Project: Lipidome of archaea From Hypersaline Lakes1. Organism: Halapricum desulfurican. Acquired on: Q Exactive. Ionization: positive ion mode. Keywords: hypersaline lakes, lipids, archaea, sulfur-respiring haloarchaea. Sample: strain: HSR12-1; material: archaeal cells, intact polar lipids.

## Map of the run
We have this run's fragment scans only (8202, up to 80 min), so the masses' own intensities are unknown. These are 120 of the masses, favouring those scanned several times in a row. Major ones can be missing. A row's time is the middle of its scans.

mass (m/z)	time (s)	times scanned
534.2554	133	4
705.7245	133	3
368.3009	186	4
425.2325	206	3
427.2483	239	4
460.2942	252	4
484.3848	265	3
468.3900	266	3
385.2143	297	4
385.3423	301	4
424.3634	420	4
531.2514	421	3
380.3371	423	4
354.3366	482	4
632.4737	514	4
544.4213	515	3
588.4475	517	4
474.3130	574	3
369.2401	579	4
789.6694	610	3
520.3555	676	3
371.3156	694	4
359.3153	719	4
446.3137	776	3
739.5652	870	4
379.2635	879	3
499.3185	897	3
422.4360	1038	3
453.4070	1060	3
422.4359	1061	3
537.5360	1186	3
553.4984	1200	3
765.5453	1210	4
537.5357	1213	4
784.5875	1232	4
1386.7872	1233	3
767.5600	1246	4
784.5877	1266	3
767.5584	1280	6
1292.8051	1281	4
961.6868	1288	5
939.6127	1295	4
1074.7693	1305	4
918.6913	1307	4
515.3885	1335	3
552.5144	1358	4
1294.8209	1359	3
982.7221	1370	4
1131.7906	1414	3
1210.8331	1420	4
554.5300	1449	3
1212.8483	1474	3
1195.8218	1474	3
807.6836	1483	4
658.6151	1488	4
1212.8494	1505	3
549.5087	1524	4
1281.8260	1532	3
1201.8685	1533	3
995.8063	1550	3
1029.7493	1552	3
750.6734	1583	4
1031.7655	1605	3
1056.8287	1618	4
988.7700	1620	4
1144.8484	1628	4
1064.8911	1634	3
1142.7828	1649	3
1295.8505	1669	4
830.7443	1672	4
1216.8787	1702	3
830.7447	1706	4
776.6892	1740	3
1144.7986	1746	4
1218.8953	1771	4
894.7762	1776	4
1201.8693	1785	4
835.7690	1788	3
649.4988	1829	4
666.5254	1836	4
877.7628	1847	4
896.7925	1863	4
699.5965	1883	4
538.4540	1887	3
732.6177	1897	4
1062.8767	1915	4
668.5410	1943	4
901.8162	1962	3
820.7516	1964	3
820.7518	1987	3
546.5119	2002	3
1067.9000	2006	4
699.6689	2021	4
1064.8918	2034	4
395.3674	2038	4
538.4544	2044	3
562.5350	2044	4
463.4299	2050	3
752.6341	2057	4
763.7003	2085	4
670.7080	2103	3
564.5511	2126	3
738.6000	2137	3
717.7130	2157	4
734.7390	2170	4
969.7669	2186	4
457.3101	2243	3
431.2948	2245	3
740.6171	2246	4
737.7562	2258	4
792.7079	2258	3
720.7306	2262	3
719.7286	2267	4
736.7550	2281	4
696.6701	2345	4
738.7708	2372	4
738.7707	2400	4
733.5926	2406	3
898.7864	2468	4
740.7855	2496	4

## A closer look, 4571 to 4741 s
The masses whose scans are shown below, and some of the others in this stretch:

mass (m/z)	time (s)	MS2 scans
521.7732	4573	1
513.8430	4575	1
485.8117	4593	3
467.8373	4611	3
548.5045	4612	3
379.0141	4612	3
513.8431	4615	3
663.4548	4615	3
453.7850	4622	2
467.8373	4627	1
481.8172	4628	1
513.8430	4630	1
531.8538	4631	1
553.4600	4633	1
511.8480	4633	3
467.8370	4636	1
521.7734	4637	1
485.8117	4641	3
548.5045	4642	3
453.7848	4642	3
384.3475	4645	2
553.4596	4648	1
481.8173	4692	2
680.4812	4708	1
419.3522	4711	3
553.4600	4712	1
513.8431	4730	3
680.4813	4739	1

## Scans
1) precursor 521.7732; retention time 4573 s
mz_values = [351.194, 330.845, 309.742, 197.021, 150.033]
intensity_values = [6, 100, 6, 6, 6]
Reads as inorganic or metal-containing ion. Estimated probability 0.65.

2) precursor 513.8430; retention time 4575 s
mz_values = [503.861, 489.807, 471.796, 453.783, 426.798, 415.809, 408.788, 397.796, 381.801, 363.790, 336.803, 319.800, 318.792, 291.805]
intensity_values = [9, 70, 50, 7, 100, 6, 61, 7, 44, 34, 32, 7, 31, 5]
Reads as inorganic or metal-containing ion. Estimated probability 0.80.

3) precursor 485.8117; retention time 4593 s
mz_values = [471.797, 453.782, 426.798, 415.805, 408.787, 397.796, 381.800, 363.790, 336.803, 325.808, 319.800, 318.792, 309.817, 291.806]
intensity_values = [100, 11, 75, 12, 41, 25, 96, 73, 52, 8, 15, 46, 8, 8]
Reads as inorganic or metal-containing ion. Estimated probability 0.80.

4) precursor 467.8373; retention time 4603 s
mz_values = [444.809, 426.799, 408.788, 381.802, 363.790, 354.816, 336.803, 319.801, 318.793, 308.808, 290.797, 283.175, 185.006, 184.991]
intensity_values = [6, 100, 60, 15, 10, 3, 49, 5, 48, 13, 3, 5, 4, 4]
Reads as inorganic or metal-containing ion. Estimated probability 0.80.

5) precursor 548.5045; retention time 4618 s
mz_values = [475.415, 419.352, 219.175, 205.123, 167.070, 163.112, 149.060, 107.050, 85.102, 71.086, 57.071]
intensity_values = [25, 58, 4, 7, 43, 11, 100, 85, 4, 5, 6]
Likely Irganox 1076, CCCCCCCCCCCCCCCCCCOC(=O)CCc1cc(C(C)(C)C)c(O)c(C(C)(C)C)c1 or a close isomer (C35H62O3, [M+NH4]+). Estimated probability 0.73. Class: Fatty Acyls.
Peaks:
  205.123 C13H17O2+
  167.070 C9H11O3+
  163.112 C11H15O+
  149.060 C9H9O2+
  107.050 C7H7O+
  71.086 C5H11+
  57.071 C4H9+

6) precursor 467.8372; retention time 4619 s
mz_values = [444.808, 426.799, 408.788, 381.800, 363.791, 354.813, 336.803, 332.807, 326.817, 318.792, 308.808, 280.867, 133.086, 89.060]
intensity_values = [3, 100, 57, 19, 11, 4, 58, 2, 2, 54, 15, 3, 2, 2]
Reads as inorganic or metal-containing ion. Estimated probability 0.80.

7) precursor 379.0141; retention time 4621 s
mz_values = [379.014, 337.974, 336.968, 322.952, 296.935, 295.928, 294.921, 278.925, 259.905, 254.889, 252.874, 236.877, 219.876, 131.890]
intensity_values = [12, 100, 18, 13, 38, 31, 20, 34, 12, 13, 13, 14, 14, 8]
Reads as inorganic or metal-containing ion. Estimated probability 0.80.

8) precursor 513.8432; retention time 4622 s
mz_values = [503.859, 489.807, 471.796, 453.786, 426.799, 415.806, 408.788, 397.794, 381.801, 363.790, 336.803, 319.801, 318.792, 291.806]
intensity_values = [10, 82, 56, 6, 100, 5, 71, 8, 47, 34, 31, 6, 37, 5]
Reads as inorganic or metal-containing ion. Estimated probability 0.80.

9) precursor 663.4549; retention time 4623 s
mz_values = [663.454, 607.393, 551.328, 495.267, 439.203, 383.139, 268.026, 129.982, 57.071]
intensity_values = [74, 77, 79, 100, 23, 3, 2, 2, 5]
Likely Tris(2,4-di-tert-butylphenyl)phosphate, CC(C)(C)c1ccc(OP(=O)(Oc2ccc(C(C)(C)C)cc2C(C)(C)C)Oc2ccc(C(C)(C)C)cc2C(C)(C)C)c(C(C)(C)C)c1 (C42H63O4P, [M+H]+).

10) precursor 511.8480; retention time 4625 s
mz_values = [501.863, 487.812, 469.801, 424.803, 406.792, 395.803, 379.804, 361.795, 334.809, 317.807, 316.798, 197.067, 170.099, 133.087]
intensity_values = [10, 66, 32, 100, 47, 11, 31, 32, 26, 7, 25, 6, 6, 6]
Reads as inorganic or metal-containing ion. Estimated probability 0.80.

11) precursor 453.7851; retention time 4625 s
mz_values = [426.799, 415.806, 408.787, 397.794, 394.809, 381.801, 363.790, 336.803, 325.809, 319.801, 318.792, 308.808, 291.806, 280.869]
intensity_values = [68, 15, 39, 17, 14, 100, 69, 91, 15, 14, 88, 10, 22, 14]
Reads as inorganic or metal-containing ion. Estimated probability 0.80.

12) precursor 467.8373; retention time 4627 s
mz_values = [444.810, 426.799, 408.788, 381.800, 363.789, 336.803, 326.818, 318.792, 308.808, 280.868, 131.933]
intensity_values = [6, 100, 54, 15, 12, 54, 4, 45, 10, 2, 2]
Reads as inorganic or metal-containing ion. Estimated probability 0.80.

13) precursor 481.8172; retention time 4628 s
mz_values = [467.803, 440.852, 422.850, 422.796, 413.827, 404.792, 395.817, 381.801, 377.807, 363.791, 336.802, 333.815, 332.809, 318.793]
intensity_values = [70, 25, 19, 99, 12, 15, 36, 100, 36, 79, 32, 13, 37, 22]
Reads as inorganic or metal-containing ion. Estimated probability 0.80.

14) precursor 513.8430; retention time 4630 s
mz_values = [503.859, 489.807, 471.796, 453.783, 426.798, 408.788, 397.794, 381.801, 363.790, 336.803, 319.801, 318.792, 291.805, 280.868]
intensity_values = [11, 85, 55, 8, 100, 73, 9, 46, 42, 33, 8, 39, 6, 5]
Reads as inorganic or metal-containing ion. Estimated probability 0.80.

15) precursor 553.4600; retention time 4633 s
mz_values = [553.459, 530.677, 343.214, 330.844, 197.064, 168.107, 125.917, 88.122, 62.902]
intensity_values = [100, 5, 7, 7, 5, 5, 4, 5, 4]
Composition C35H62NaO3+; not identified further. Another ion of the same compound would help confirm this.

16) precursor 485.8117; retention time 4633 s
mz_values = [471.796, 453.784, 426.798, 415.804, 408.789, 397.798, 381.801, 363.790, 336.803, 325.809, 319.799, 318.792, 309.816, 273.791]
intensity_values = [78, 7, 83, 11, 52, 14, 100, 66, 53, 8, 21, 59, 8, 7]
Reads as inorganic or metal-containing ion. Estimated probability 0.80.

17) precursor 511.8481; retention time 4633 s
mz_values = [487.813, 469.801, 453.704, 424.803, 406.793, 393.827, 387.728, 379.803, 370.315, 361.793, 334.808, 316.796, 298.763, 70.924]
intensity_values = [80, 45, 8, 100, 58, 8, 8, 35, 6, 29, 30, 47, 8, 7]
Reads as inorganic or metal-containing ion. Estimated probability 0.80.

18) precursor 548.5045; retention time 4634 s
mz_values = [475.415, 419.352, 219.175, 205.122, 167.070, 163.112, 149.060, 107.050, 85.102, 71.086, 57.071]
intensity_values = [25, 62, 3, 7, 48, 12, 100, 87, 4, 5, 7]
Likely Irganox 1076, CCCCCCCCCCCCCCCCCCOC(=O)CCc1cc(C(C)(C)C)c(O)c(C(C)(C)C)c1 or a close isomer (C35H62O3, [M+NH4]+). Estimated probability 0.73. Class: Fatty Acyls.
Peaks:
  205.122 C13H17O2+
  167.070 C9H11O3+
  163.112 C11H15O+
  149.060 C9H9O2+
  107.050 C7H7O+
  85.102 C6H13+
  71.086 C5H11+
  57.071 C4H9+

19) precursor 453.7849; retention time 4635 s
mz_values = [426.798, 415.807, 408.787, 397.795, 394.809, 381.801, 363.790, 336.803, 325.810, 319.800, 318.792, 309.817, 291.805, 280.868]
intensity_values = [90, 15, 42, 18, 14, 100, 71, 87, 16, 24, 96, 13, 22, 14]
Reads as inorganic or metal-containing ion. Estimated probability 0.80.

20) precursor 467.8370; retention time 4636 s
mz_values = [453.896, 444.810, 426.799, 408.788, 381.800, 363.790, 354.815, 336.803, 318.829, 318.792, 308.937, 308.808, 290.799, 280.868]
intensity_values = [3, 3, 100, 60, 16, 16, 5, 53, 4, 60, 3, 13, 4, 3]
Reads as inorganic or metal-containing ion. Estimated probability 0.80.

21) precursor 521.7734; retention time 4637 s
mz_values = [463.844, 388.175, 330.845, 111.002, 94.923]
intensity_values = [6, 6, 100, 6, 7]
Reads as inorganic or metal-containing ion. Estimated probability 0.65.

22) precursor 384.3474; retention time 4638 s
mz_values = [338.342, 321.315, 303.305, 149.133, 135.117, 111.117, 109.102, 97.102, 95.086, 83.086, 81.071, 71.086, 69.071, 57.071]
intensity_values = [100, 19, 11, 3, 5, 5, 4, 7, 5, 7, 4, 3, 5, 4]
Composition C23H46NO3+; not identified further.

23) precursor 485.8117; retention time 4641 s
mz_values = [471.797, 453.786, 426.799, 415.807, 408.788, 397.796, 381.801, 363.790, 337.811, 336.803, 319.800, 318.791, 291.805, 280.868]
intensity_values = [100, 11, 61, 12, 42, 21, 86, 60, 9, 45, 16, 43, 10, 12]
Reads as inorganic or metal-containing ion. Estimated probability 0.80.

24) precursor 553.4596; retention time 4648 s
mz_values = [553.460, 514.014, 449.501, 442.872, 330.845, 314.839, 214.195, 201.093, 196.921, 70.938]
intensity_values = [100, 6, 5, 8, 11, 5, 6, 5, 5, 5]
Composition C35H62NaO3+; not identified further. Another ion of the same compound would help confirm this.

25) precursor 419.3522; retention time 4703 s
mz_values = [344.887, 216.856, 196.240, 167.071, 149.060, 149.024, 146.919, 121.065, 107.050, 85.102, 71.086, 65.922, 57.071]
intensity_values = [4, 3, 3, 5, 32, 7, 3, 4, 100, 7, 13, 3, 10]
Ion C27H47O3+, likely [M+H]+ of C27H46O3; structure open. Estimated probability 0.98. Class: Fatty Acyls.
Peaks:
  167.071 C9H11O3+
  149.060 C9H9O2+
  121.065 C8H9O+
  107.050 C7H7O+
  85.102 C6H13+
  71.086 C5H11+
  57.071 C4H9+
Chance of each structure for C27H46O3 [M+H]+:
  octadecyl 3-(4-hydroxyphenyl)propanoate, CCCCCCCCCCCCCCCCCCOC(=O)CCc1ccc(O)cc1 0.29
  something else 0.71

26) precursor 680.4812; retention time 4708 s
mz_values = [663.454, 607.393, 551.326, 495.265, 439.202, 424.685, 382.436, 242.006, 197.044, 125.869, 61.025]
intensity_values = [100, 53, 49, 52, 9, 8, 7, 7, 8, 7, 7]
Composition C42H67NO4P+; not identified further. Another ion of the same compound would help confirm this.

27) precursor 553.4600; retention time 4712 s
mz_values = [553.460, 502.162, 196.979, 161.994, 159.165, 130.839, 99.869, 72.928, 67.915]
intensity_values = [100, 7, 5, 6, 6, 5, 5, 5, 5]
Composition C35H62NaO3+; not identified further. Another ion of the same compound would help confirm this.

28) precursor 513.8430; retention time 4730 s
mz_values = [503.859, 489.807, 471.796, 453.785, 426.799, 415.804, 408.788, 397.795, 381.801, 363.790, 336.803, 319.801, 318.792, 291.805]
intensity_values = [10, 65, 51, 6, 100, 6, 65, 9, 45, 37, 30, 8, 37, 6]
Reads as inorganic or metal-containing ion. Estimated probability 0.80.

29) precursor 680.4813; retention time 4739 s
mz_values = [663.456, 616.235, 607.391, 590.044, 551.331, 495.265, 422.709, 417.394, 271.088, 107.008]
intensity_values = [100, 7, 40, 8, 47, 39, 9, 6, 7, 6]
Likely Tris(2,4-di-tert-butylphenyl)phosphate, CC(C)(C)c1ccc(OP(=O)(Oc2ccc(C(C)(C)C)cc2C(C)(C)C)Oc2ccc(C(C)(C)C)cc2C(C)(C)C)c(C(C)(C)C)c1 (C42H63O4P, [M+NH4]+). Estimated probability 0.71. Class: Organic phosphoric acids and derivatives.
Peaks:
  663.456 C42H64O4P+ (loss of NH3)
  551.331 C34H48O4P+
Chance of each structure for C42H63O4P [M+NH4]+:
  Tris(2,4-di-tert-butylphenyl)phosphate, CC(C)(C)c1ccc(OP(=O)(Oc2ccc(C(C)(C)C)cc2C(C)(C)C)Oc2ccc(C(C)(C)C)cc2C(C)(C)C)c(C(C)(C)C)c1 0.71
  tris(3,5-ditert-butylphenyl) phosphate, CC(C)(C)c1cc(OP(=O)(Oc2cc(C(C)(C)C)cc(C(C)(C)C)c2)Oc2cc(C(C)(C)C)cc(C(C)(C)C)c2)cc(C(C)(C)C)c1 0.04
  something else 0.25

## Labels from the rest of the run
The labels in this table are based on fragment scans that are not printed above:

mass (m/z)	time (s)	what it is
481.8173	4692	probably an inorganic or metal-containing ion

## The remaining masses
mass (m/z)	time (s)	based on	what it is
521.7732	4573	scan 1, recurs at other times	probably an inorganic or metal-containing ion (perhaps background, or a peak's tail)
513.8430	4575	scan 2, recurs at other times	probably an inorganic or metal-containing ion (perhaps background, or a peak's tail)
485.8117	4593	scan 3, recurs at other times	probably an inorganic or metal-containing ion (perhaps background, or a peak's tail)
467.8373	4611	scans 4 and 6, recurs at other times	probably an inorganic or metal-containing ion (perhaps background, or a peak's tail)
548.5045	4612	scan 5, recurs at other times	likely Irganox 1076 or an isomer, C35H62O3 [M+NH4]+, usually a lab contaminant (perhaps background, or a peak's tail)
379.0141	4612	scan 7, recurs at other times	probably an inorganic or metal-containing ion (perhaps background, or a peak's tail)
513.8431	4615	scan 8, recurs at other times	probably an inorganic or metal-containing ion (perhaps background, or a peak's tail)
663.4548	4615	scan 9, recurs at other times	likely Tris(2,4-di-tert-butylphenyl)phosphate, C42H63O4P [M+H]+, usually a lab contaminant (perhaps background, or a peak's tail)
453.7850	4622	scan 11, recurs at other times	probably an inorganic or metal-containing ion (perhaps background, or a peak's tail)
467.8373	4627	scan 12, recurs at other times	probably an inorganic or metal-containing ion (perhaps background, or a peak's tail)
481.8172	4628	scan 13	probably an inorganic or metal-containing ion
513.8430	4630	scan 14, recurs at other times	probably an inorganic or metal-containing ion (perhaps background, or a peak's tail)
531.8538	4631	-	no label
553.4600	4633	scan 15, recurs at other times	probably C35H62NaO3+ (perhaps background, or a peak's tail)
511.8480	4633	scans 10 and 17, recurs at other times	probably an inorganic or metal-containing ion (perhaps background, or a peak's tail)
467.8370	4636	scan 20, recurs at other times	probably an inorganic or metal-containing ion (perhaps background, or a peak's tail)
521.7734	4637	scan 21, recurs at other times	probably an inorganic or metal-containing ion (perhaps background, or a peak's tail)
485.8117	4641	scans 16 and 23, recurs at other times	probably an inorganic or metal-containing ion (perhaps background, or a peak's tail)
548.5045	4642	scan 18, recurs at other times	likely Irganox 1076 or an isomer, C35H62O3 [M+NH4]+, usually a lab contaminant (perhaps background, or a peak's tail)
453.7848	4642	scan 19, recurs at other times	probably an inorganic or metal-containing ion (perhaps background, or a peak's tail)
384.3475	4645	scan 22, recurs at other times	probably C23H46NO3+ (perhaps background, or a peak's tail)
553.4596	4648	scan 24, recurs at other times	probably C35H62NaO3+ (perhaps background, or a peak's tail)
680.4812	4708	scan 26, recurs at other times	probably C42H67NO4P+ (perhaps background, or a peak's tail)
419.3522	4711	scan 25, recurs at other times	probably C27H46O3 [M+H]+ (perhaps background, or a peak's tail)
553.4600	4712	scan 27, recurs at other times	probably C35H62NaO3+ (perhaps background, or a peak's tail)
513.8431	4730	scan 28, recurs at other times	probably an inorganic or metal-containing ion (perhaps background, or a peak's tail)
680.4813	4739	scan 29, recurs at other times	likely Tris(2,4-di-tert-butylphenyl)phosphate, C42H63O4P [M+NH4]+, usually a lab contaminant (perhaps background, or a peak's tail)